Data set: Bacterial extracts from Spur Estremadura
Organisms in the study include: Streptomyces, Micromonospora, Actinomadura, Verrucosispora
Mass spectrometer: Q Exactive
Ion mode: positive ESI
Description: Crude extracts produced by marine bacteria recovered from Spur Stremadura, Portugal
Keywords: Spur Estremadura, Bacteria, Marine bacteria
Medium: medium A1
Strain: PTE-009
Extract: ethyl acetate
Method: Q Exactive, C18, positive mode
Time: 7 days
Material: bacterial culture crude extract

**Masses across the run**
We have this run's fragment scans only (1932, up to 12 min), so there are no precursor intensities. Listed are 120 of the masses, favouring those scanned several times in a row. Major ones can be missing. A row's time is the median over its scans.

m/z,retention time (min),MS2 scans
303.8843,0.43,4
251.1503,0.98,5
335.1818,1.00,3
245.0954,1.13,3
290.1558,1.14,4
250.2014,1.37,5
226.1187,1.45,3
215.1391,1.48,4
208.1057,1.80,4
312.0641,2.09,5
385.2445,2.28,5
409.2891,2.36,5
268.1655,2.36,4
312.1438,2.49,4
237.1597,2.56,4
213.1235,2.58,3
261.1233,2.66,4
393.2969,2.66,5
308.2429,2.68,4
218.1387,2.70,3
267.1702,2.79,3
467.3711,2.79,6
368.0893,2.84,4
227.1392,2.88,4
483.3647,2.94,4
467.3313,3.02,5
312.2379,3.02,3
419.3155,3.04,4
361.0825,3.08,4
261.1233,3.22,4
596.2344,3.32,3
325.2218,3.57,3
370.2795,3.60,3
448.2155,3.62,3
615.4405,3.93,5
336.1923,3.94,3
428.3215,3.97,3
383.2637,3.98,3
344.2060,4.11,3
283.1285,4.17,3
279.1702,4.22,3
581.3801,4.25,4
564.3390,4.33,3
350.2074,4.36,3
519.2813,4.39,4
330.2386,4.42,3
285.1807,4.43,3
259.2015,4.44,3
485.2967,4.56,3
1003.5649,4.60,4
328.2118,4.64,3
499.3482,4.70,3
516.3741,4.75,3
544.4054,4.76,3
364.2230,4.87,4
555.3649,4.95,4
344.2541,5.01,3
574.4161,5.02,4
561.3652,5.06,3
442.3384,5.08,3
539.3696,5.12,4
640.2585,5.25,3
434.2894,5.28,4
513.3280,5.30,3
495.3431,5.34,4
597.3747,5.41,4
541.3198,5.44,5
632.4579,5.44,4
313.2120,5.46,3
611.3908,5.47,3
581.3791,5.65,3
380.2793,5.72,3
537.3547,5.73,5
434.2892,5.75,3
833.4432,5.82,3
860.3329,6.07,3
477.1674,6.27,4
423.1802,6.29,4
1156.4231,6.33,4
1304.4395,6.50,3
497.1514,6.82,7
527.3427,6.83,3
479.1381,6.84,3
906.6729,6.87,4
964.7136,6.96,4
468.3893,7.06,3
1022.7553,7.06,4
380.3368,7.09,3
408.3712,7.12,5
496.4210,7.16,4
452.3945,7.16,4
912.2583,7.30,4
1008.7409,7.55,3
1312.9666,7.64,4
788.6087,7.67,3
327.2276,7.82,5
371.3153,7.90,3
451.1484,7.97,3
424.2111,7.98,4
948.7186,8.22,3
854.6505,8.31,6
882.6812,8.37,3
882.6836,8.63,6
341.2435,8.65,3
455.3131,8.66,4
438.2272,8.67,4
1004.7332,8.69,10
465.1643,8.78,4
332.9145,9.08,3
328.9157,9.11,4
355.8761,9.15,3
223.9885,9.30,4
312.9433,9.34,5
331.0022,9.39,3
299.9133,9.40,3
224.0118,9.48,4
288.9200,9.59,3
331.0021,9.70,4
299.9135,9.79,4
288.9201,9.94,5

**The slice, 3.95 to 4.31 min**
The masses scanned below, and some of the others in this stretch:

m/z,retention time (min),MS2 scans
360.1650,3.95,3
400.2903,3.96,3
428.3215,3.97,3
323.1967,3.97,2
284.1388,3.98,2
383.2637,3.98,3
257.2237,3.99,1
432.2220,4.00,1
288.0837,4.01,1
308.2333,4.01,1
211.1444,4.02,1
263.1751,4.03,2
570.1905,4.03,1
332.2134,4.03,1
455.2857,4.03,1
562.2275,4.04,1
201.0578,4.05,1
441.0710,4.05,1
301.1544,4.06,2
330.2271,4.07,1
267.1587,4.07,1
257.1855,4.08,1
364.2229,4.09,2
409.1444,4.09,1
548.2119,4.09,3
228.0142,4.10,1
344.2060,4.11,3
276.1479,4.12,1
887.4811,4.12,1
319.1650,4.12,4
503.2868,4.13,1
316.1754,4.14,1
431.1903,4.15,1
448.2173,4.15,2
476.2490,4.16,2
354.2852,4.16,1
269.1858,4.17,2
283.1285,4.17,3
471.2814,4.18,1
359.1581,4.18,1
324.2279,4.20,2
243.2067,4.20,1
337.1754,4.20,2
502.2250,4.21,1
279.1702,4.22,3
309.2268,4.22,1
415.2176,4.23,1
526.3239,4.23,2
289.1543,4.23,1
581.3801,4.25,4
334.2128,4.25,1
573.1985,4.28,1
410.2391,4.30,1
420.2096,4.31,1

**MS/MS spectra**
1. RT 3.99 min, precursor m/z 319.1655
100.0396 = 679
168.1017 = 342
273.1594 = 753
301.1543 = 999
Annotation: The ion is C17H23N2O4+. Estimated probability 0.92.
Fragment ions: 301.1543: C17H21N2O3+ (H2O lost); 273.1594: C16H21N2O2+ (CH2O2 lost); 168.1017: C9H14NO2+ (C8H9NO2 lost); 100.0396: C4H6NO2+

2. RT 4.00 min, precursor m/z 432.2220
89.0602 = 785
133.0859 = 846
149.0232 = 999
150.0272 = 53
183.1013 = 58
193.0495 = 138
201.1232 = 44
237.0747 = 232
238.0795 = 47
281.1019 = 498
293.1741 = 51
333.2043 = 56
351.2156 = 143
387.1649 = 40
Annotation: Ion formula probably C20H34NO9+. Estimated probability 0.71.
Fragment ions: 387.1649: C18H27O9+ (C2H7N lost); 293.1741: C17H25O4+ (C3H9NO5 lost); 237.0747: C12H13O5+; 193.0495: C10H9O4+; 183.1013: C10H15O3+; 149.0232: C8H5O3+; 133.0859: C6H13O3+; 89.0602: C4H9O2+
Possible structures for C20H30O9 [M+NH4]+ (probability): CCOCCOCCOC(=O)c1ccccc1C(=O)OCCOCCOCCO (in silico): 0.12; CCC(CO)(CO)COC(=O)c1ccccc1C(=O)OCCOCCOCCO: 0.10; something else: 0.78

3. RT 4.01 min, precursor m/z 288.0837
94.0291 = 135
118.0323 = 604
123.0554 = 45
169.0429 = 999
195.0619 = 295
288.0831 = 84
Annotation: The ion is C13H15NNaO5+. Another ion of the same compound would help confirm this. Some main peaks are unassigned, so the spectrum may be mixed.

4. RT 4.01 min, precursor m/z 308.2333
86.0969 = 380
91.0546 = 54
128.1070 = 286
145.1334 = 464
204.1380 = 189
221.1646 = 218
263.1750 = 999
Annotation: Ion formula probably C17H30N3O2+. Estimated probability 0.80.
Fragment ions: 263.1750: C15H23N2O2+ (C2H7N lost); 221.1646: C13H21N2O+ (C4H9NO lost); 204.1380: C13H18NO+ (C4H12N2O lost); 145.1334: C7H17N2O+ (C10H13NO lost); 128.1070: C7H14NO+ (C10H16N2O lost); 91.0546: C7H7+; 86.0969: C5H12N+

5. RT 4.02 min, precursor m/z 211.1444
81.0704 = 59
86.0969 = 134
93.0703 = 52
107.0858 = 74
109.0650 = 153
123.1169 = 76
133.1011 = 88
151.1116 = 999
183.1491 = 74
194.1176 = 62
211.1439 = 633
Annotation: Likely formula C11H18N2O2 ([M+H]+, ion C11H19N2O2+). Estimated probability 1.00.
Fragment ions: 211.1439: C11H19N2O2+ (precursor); 194.1176: C11H16NO2+ (NH3 lost); 183.1491: C10H19N2O+ (CO lost); 151.1116: C10H15O+ (CH4N2O lost); 133.1011: C10H13+ (CH6N2O2 lost); 123.1169: C9H15+ (C2H4N2O2 lost); 109.0650: C7H9O+ (C4H10N2O lost); 107.0858: C8H11+ (C3H8N2O2 lost); 93.0703: C7H9+ (C4H10N2O2 lost); 86.0969: C5H12N+ (C6H7NO2 lost); 81.0704: C6H9+ (C5H10N2O2 lost)
Possible structures for C11H18N2O2 [M+H]+ (probability): Cyclo(proline-leucine), CC(C)CC1NC(=O)C2CCCN2C1=O: 0.27; (4,7,7-trimethyl-3-oxo-2-bicyclo[2.2.1]heptanyl)urea, CC12CCC(C(NC(N)=O)C1=O)C2(C)C: 0.06; CC1(C)C2NC(=O)NC(=O)C2(C)C1(C)C: 0.03; something else: 0.64

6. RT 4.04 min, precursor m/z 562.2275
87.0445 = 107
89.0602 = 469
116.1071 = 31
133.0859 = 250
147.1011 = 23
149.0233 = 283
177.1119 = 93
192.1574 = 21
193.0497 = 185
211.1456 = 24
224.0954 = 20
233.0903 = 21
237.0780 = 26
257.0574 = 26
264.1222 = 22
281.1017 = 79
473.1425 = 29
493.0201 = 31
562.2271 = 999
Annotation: Fragments with one fitting formula: 89.0602 C4H9O2+, 87.0445 C4H7O2+. No confident formula. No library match.

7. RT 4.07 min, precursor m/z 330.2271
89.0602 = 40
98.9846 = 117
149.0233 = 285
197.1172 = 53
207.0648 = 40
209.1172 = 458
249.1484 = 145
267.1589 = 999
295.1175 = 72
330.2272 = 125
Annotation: Likely Arteether, CCOC1OC2OC3(C)CCC4C(C)CCC(C1C)C24OO3 (C17H28O5, [M+NH4]+). Estimated probability 0.84. Likely class: Prenol lipids.
Fragment ions: 330.2272: C17H32NO5+ (precursor); 267.1589: C15H23O4+; 249.1484: C15H21O3+; 197.1172: C11H17O3+ (C6H15NO2 lost); 149.0233: C8H5O3+
Possible structures for C17H28O5 [M+NH4]+ (probability): Arteether, CCOC1OC2OC3(C)CCC4C(C)CCC(C1C)C24OO3: 0.84; something else: 0.16

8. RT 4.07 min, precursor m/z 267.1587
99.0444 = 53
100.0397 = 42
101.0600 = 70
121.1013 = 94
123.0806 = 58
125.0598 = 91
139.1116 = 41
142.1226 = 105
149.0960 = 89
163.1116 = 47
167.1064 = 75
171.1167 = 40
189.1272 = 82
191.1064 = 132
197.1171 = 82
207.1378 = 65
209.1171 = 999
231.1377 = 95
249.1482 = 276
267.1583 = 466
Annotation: The ion is C15H23O4+. Estimated probability 1.00.
Fragment ions: 267.1583: C15H23O4+ (precursor); 249.1482: C15H21O3+ (H2O lost); 231.1377: C15H19O2+ (2 H2O lost); 209.1171: C12H17O3+ (C3H6O lost); 207.1378: C13H19O2+ (C2H4O2 lost); 197.1171: C11H17O3+ (C4H6O lost); 191.1064: C12H15O2+ (C3H8O2 lost); 189.1272: C13H17O+ (C2H6O3 lost); 171.1167: C13H15+; 167.1064: C10H15O2+ (C5H8O2 lost); 163.1116: C11H15O+ (C4H8O3 lost); 149.0960: C10H13O+ (C5H10O3 lost); 139.1116: C9H15O+ (C6H8O3 lost); 125.0598: C7H9O2+ (C8H14O2 lost); 123.0806: C8H11O+ (C7H12O3 lost); 121.1013: C9H13+ (C6H10O4 lost); 101.0600: C5H9O2+ (C10H14O2 lost); 99.0444: C5H7O2+ (C10H16O2 lost)

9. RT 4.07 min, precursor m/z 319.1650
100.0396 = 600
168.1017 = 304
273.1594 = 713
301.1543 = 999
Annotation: The ion is C17H23N2O4+. Estimated probability 0.92.
Fragment ions: 301.1543: C17H21N2O3+ (H2O lost); 273.1594: C16H21N2O2+ (CH2O2 lost); 168.1017: C9H14NO2+ (C8H9NO2 lost); 100.0396: C4H6NO2+

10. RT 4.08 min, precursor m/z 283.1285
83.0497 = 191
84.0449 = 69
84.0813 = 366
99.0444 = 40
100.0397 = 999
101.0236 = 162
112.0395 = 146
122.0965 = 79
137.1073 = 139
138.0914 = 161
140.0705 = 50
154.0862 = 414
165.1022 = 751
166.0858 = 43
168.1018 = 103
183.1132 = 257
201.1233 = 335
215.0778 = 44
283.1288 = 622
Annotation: The ion is C13H19N2O5+. Estimated probability 0.97.
Fragment ions: 283.1288: C13H19N2O5+ (precursor); 201.1233: C9H17N2O3+ (C4H2O2 lost); 183.1132: C9H15N2O2+ (C4H4O3 lost); 168.1018: C9H14NO2+ (C4H5NO3 lost); 166.0858: C9H12NO2+ (C4H7NO3 lost); 165.1022: C9H13N2O+ (C4H6O4 lost); 154.0862: C8H12NO2+ (C5H7NO3 lost); 140.0705: C7H10NO2+ (C6H9NO3 lost); 138.0914: C8H12NO+ (C5H7NO4 lost); 137.1073: C8H13N2+ (C5H6O5 lost); 122.0965: C8H12N+ (C5H7NO5 lost); 112.0395: C5H6NO2+ (C8H13NO3 lost); 101.0236: C4H5O3+ (C9H14N2O2 lost); 100.0397: C4H6NO2+ (C9H13NO3 lost); 99.0444: C5H7O2+ (C8H12N2O3 lost); 84.0813: C5H10N+ (C8H9NO5 lost); 84.0449: C4H6NO+ (C9H13NO4 lost); 83.0497: C5H7O+

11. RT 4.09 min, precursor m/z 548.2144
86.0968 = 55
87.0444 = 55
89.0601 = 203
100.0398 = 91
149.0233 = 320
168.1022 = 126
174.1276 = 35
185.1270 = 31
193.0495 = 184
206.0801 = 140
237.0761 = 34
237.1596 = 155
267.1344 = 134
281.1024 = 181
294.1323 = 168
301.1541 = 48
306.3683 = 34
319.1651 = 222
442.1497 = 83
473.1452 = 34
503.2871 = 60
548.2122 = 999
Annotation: Fragments with one fitting formula: 89.0601 C4H9O2+, 87.0444 C4H7O2+, 86.0968 C5H12N+. Ranked ion formulas (unconfirmed): C27H34NO11+ 0.15. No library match.

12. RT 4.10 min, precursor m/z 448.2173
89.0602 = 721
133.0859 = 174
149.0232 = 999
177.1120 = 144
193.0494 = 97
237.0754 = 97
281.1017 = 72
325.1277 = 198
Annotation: Likely formula C20H30O10 ([M+NH4]+, ion C20H34NO10+). Estimated probability 0.99. Likely class: Benzene and substituted derivatives.
Fragment ions: 237.0754: C12H13O5+; 193.0494: C10H9O4+; 177.1120: C8H17O4+; 149.0232: C8H5O3+; 133.0859: C6H13O3+; 89.0602: C4H9O2+
Possible structures for C20H30O10 [M+NH4]+ (probability): O=C(OCCOCCOCCO)c1ccccc1C(=O)OCCOCCOCCO: 0.43; O=C(OCCOCCOCCO)c1ccc(C(=O)OCCOCCOCCO)cc1: 0.06; O=C(OCCOCCO)c1ccccc1C(=O)OCCOCCOCCOCCO (in silico): 0.05; something else: 0.46

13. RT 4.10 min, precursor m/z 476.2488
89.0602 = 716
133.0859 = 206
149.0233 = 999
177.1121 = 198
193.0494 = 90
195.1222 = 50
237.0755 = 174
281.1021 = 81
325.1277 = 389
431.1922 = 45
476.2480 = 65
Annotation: Likely formula C22H34O10 ([M+NH4]+, ion C22H38NO10+). Estimated probability 0.85.
Fragment ions: 476.2480: C22H38NO10+ (precursor); 431.1922: C20H31O10+ (C2H7N lost); 237.0755: C12H13O5+; 195.1222: C8H19O5+; 193.0494: C10H9O4+; 177.1121: C8H17O4+; 149.0233: C8H5O3+; 133.0859: C6H13O3+; 89.0602: C4H9O2+
Possible structures for C22H34O10 [M+NH4]+ (probability): CCOCCOCCOCCOC(=O)c1ccccc1C(=O)OCCOCCOCCO (in silico): 0.07; CCOCCOCCOC(=O)c1ccccc1C(=O)OCCOCCOCCOCCO (in silico): 0.05; something else: 0.88

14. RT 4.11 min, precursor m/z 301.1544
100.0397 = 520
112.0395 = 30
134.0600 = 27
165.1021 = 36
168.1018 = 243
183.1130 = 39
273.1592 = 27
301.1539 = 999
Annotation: [M+Na]+ of C15H22N2O3; best candidate, uncertain: N-(5-acetamidopentyl)-N-hydroxy-2-phenylacetamide, CC(=O)NCCCCCN(O)C(=O)Cc1ccccc1. Estimated probability 0.68. Likely class: Benzene and substituted derivatives. Another ion of the same compound would help confirm this.
Fragment ions: 301.1539: C15H22N2NaO3+ (precursor); 273.1592: C14H22N2NaO2+ (CO lost); 134.0600: C8H8NO+ (C7H14NNaO2 lost); 112.0395: C5H6NO2+ (C10H16NNaO lost); 100.0397: C4H6NO2+

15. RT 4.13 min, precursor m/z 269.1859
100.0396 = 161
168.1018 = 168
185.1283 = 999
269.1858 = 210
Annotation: Ranked ion formulas (unconfirmed): C14H25N2O3+ 0.77. The first would be C14H24N2O3 as [M+H]+. If C14H25N2O3+: fragment formulas: 185.1283 C9H17N2O2+, 168.1018 C9H14NO2+, 100.0396 C4H6NO2+. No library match.

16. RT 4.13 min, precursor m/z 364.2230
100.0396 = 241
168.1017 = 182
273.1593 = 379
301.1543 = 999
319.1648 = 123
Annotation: Precursor loses C2H7N to 319.1648, C3H9NO2 to 273.1593. Ranked ion formulas (unconfirmed): C19H30N3O4+ 0.32. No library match.

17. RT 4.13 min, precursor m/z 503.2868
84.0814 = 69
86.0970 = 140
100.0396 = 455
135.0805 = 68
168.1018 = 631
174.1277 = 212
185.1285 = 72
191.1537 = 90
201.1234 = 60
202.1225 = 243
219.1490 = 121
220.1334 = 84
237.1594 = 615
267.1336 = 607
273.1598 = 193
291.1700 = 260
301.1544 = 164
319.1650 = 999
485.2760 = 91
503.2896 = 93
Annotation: Fragments with one fitting formula: 86.0970 C5H12N+, 84.0814 C5H10N+. Ranked ion formulas (unconfirmed): C26H39N4O6+ 0.25; C31H39N2O4+ 0.09. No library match.

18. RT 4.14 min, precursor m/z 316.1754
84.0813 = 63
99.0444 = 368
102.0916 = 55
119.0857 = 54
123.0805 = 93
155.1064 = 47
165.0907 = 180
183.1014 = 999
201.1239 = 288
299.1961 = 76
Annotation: Likely formula C15H22O6 ([M+NH4]+, ion C15H26NO6+). Estimated probability 0.95.
Fragment ions: 183.1014: C10H15O3+ (C5H11NO3 lost); 165.0907: C10H13O2+ (C5H13NO4 lost); 155.1064: C9H15O2+ (C6H11NO4 lost); 123.0805: C8H11O+ (C7H15NO5 lost); 119.0857: C9H11+ (C6H15NO6 lost); 99.0444: C5H7O2+

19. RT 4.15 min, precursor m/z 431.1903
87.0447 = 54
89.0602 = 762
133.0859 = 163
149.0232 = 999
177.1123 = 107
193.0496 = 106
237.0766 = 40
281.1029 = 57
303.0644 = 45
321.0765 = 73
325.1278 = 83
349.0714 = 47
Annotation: Elutes with scan 12, and together they fit one molecule, C20H30O10, as [M+NH4]+ there and [M+H]+ here. That would make the ion C20H31O10+.
Fragment ions: 325.1278: C16H21O7+ (C4H10O3 lost); 281.1029: C14H17O6+ (C6H14O4 lost); 237.0766: C12H13O5+ (C8H18O5 lost); 193.0496: C10H9O4+; 177.1123: C8H17O4+; 149.0232: C8H5O3+; 133.0859: C6H13O3+; 89.0602: C4H9O2+; 87.0447: C4H7O2+
Possible structures for C20H30O10 [M+H]+ (probability): O=C(OCCOCCOCCO)c1ccccc1C(=O)OCCOCCOCCO: 0.45; O=C(OCCOCCO)c1ccccc1C(=O)OCCOCCOCCOCCO (in silico): 0.05; something else: 0.50

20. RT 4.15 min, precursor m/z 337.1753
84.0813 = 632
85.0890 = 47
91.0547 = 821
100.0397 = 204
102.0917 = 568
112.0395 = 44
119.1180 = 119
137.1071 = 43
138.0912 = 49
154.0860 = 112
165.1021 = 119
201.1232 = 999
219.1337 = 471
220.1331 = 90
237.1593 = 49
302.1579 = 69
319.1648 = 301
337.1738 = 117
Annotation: [M+H]+ of C17H24N2O5; best candidate, uncertain: legonoxamine B, O=C(O)CCC(=O)NCCCCCN(O)C(=O)Cc1ccccc1. Estimated probability 0.69. Likely class: Benzene and substituted derivatives.
Fragment ions: 337.1738: C17H25N2O5+ (precursor); 319.1648: C17H23N2O4+ (H2O lost); 237.1593: C13H21N2O2+ (C4H4O3 lost); 220.1331: C13H18NO2+ (C4H7NO3 lost); 219.1337: C9H19N2O4+ (C8H6O lost); 201.1232: C9H17N2O3+ (C8H8O2 lost); 165.1021: C9H13N2O+ (C8H12O4 lost); 154.0860: C8H12NO2+ (C9H13NO3 lost); 138.0912: C8H12NO+ (C9H13NO4 lost); 137.1071: C8H13N2+; 119.1180: C5H15N2O+; 112.0395: C5H6NO2+; 102.0917: C5H12NO+; 100.0397: C4H6NO2+; 91.0547: C7H7+; 84.0813: C5H10N+
Possible structures for C17H24N2O5 [M+H]+ (probability): legonoxamine B, O=C(O)CCC(=O)NCCCCCN(O)C(=O)Cc1ccccc1: 0.69; something else: 0.31

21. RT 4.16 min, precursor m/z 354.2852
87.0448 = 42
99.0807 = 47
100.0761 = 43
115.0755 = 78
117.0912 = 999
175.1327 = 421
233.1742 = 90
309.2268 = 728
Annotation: Likely formula C17H36O6 ([M+NH4]+, ion C17H40NO6+). Estimated probability 0.97. Likely class: Organooxygen compounds.
Fragment ions: 309.2268: C15H33O6+ (C2H7N lost); 175.1327: C9H19O3+; 117.0912: C6H13O2+; 115.0755: C6H11O2+; 99.0807: C6H11O+; 87.0448: C4H7O2+
Possible structures for C17H36O6 [M+NH4]+ (probability): CCOCC(C)OCC(C)OCC(C)OCC(C)OCC(C)O: 0.43; CCOC(C)COC(C)COC(C)COC(C)COC(C)CO: 0.11; CCOCCCOCCCOCCCOCCCOCCCO (in silico): 0.03; something else: 0.43

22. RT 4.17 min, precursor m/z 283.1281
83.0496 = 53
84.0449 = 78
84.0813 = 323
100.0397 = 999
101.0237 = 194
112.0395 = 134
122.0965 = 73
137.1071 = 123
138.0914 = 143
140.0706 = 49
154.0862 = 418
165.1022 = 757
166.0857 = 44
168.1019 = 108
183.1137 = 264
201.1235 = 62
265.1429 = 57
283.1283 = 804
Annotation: The ion is C13H19N2O5+. Estimated probability 0.97.
Fragment ions: 283.1283: C13H19N2O5+ (precursor); 201.1235: C9H17N2O3+ (C4H2O2 lost); 183.1137: C9H15N2O2+ (C4H4O3 lost); 168.1019: C9H14NO2+ (C4H5NO3 lost); 166.0857: C9H12NO2+ (C4H7NO3 lost); 165.1022: C9H13N2O+ (C4H6O4 lost); 154.0862: C8H12NO2+ (C5H7NO3 lost); 140.0706: C7H10NO2+ (C6H9NO3 lost); 138.0914: C8H12NO+ (C5H7NO4 lost); 137.1071: C8H13N2+ (C5H6O5 lost); 122.0965: C8H12N+ (C5H7NO5 lost); 112.0395: C5H6NO2+ (C8H13NO3 lost); 101.0237: C4H5O3+ (C9H14N2O2 lost); 100.0397: C4H6NO2+ (C9H13NO3 lost); 84.0813: C5H10N+ (C8H9NO5 lost); 84.0449: C4H6NO+ (C9H13NO4 lost); 83.0496: C5H7O+

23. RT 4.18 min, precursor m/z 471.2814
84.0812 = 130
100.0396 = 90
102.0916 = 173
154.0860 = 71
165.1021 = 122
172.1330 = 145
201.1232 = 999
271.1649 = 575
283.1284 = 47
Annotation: Ion formula probably C22H39N4O7+. Estimated probability 0.67.
Fragment ions: 201.1232: C9H17N2O3+; 172.1330: C9H18NO2+; 165.1021: C9H13N2O+; 154.0860: C8H12NO2+; 102.0916: C5H12NO+; 100.0396: C4H6NO2+; 84.0812: C5H10N+

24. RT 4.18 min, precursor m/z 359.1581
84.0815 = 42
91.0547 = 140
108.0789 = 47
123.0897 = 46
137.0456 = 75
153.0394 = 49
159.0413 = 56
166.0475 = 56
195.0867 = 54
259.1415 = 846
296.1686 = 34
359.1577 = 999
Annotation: Appears at about the same time as scan 20, and together they fit one molecule, C17H24N2O5, as [M+H]+ there and [M+Na]+ here. [M+Na]+ of C17H24N2O5; best candidate, uncertain: legonoxamine B, O=C(O)CCC(=O)NCCCCCN(O)C(=O)Cc1ccccc1. Estimated probability 0.65. Likely class: Benzene and substituted derivatives. Another ion of the same compound would help confirm this.
Fragment ions: 359.1577: C17H24N2NaO5+ (precursor); 259.1415: C13H20N2NaO2+ (C4H4O3 lost); 166.0475: C6H9NNaO3+ (C11H15NO2 lost); 137.0456: C4H9O5+; 123.0897: C5H12N2Na+; 108.0789: C5H11NNa+; 91.0547: C7H7+; 84.0815: C5H10N+

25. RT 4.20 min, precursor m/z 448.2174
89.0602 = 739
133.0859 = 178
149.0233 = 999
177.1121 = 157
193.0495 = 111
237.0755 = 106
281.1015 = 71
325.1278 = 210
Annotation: Likely formula C20H30O10 ([M+NH4]+, ion C20H34NO10+). Estimated probability 0.99. Likely class: Benzene and substituted derivatives.
Fragment ions: 237.0755: C12H13O5+; 193.0495: C10H9O4+; 177.1121: C8H17O4+; 149.0233: C8H5O3+; 133.0859: C6H13O3+; 89.0602: C4H9O2+
Possible structures for C20H30O10 [M+NH4]+ (probability): O=C(OCCOCCOCCO)c1ccccc1C(=O)OCCOCCOCCO: 0.43; O=C(OCCOCCOCCO)c1ccc(C(=O)OCCOCCOCCO)cc1: 0.06; O=C(OCCOCCO)c1ccccc1C(=O)OCCOCCOCCOCCO (in silico): 0.05; something else: 0.46

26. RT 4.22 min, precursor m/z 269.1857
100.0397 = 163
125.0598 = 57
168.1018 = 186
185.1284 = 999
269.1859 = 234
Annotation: Ion formula probably C14H25N2O3+. A better scan would help confirm this. Estimated probability 0.76.
Fragment ions: 269.1859: C14H25N2O3+ (precursor); 185.1284: C9H17N2O2+ (C5H8O lost); 168.1018: C9H14NO2+ (C5H11NO lost); 125.0598: C7H9O2+ (C7H16N2O lost); 100.0397: C4H6NO2+ (C10H19NO lost)

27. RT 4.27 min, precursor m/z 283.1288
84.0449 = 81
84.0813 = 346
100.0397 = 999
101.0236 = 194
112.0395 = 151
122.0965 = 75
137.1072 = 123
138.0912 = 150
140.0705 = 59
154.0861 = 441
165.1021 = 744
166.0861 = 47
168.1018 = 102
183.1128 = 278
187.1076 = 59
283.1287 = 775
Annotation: The ion is C13H19N2O5+. Estimated probability 0.97.
Fragment ions: 283.1287: C13H19N2O5+ (precursor); 187.1076: C8H15N2O3+ (C5H4O2 lost); 183.1128: C9H15N2O2+ (C4H4O3 lost); 168.1018: C9H14NO2+ (C4H5NO3 lost); 166.0861: C9H12NO2+ (C4H7NO3 lost); 165.1021: C9H13N2O+ (C4H6O4 lost); 154.0861: C8H12NO2+ (C5H7NO3 lost); 140.0705: C7H10NO2+ (C6H9NO3 lost); 138.0912: C8H12NO+ (C5H7NO4 lost); 137.1072: C8H13N2+ (C5H6O5 lost); 122.0965: C8H12N+ (C5H7NO5 lost); 112.0395: C5H6NO2+ (C8H13NO3 lost); 101.0236: C4H5O3+ (C9H14N2O2 lost); 100.0397: C4H6NO2+ (C9H13NO3 lost); 84.0813: C5H10N+ (C8H9NO5 lost); 84.0449: C4H6NO+ (C9H13NO4 lost)

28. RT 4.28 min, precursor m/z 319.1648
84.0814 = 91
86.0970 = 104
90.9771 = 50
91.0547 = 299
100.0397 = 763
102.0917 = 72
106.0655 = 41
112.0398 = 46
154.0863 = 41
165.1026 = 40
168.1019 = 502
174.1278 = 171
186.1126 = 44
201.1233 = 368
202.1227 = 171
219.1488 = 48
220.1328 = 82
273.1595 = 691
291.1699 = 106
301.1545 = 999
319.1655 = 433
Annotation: The ion is C17H23N2O4+. Estimated probability 0.92.
Fragment ions: 319.1655: C17H23N2O4+ (precursor); 301.1545: C17H21N2O3+ (H2O lost); 291.1699: C16H23N2O3+ (CO lost); 273.1595: C16H21N2O2+ (CH2O2 lost); 220.1328: C13H18NO2+ (C4H5NO2 lost); 219.1488: C13H19N2O+ (C4H4O3 lost); 202.1227: C13H16NO+ (C4H7NO3 lost); 201.1233: C9H17N2O3+ (C8H6O lost); 186.1126: C9H16NO3+ (C8H7NO lost); 174.1278: C12H16N+ (C5H7NO4 lost); 168.1019: C9H14NO2+ (C8H9NO2 lost); 165.1026: C9H13N2O+ (C8H10O3 lost); 154.0863: C8H12NO2+ (C9H11NO2 lost); 112.0398: C5H6NO2+; 106.0655: C7H8N+; 102.0917: C5H12NO+; 100.0397: C4H6NO2+; 91.0547: C7H7+; 86.0970: C5H12N+; 84.0814: C5H10N+

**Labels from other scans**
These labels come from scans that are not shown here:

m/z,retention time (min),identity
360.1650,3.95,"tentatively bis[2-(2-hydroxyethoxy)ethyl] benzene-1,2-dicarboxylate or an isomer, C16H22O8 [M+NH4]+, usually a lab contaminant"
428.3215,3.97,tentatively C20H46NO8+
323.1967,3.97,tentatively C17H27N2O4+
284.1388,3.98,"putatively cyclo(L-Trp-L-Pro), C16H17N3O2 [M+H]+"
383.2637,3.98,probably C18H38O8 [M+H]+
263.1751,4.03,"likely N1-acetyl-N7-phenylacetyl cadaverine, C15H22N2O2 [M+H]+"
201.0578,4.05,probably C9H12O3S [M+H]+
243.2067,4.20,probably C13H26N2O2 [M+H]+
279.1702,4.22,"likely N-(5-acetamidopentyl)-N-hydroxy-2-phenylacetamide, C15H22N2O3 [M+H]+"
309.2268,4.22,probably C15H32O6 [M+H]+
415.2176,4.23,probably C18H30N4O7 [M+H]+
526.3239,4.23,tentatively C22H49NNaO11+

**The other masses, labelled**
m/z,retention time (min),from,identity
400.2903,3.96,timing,probably [M+NH4]+ of the molecule that gives 383.2637 (C18H38O8)
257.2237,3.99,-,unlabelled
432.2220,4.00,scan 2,tentatively C20H34NO9+
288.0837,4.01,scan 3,probably C13H15NNaO5+ (the spectrum may be mixed)
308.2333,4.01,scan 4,tentatively C17H30N3O2+
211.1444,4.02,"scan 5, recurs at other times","probably C11H18N2O2 [M+H]+ (perhaps background, or a peak's tail)"
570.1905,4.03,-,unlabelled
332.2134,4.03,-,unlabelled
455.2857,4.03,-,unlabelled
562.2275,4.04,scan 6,unlabelled
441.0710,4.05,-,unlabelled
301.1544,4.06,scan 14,"tentatively N-(5-acetamidopentyl)-N-hydroxy-2-phenylacetamide, C15H22N2O3 [M+Na]+"
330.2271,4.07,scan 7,"likely Arteether, C17H28O5 [M+NH4]+"
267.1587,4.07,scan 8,C15H23O4+
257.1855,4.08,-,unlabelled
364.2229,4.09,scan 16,unlabelled
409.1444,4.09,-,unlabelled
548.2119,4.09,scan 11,unlabelled
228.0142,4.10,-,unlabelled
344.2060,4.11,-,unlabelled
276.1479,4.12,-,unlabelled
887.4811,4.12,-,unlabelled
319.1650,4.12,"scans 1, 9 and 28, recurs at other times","C17H23N2O4+ (perhaps background, or a peak's tail)"
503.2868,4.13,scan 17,unlabelled
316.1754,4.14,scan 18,probably C15H22O6 [M+NH4]+
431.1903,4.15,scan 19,probably C20H30O10 [M+H]+
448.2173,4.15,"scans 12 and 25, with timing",probably [M+NH4]+ of the molecule that gives 431.1903 (C20H30O10)
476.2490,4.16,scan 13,probably C22H34O10 [M+NH4]+
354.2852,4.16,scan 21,probably C17H36O6 [M+NH4]+
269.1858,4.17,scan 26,tentatively C14H25N2O3+
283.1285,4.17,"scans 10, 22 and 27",C13H19N2O5+
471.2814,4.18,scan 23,tentatively C22H39N4O7+
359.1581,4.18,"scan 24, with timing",probably [M+Na]+ of the molecule that gives 337.1754 (tentatively legonoxamine B)
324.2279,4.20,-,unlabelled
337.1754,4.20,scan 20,"tentatively legonoxamine B, C17H24N2O5 [M+H]+"
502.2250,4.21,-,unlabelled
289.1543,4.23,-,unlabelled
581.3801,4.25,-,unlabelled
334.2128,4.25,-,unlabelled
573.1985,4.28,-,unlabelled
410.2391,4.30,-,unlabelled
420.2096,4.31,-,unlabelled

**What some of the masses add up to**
- At 3.98 min, 2 masses probably come from one molecule, C18H38O8: 383.2637 [M+H]+ and 400.2903 [M+NH4]+.
- At 4.15 min, 2 masses probably come from one molecule, C20H30O10: 431.1903 [M+H]+ and 448.2173 [M+NH4]+.
- At 4.20 min, 2 masses probably come from one molecule, tentatively legonoxamine B (C17H24N2O5): 337.1754 [M+H]+ and 359.1581 [M+Na]+.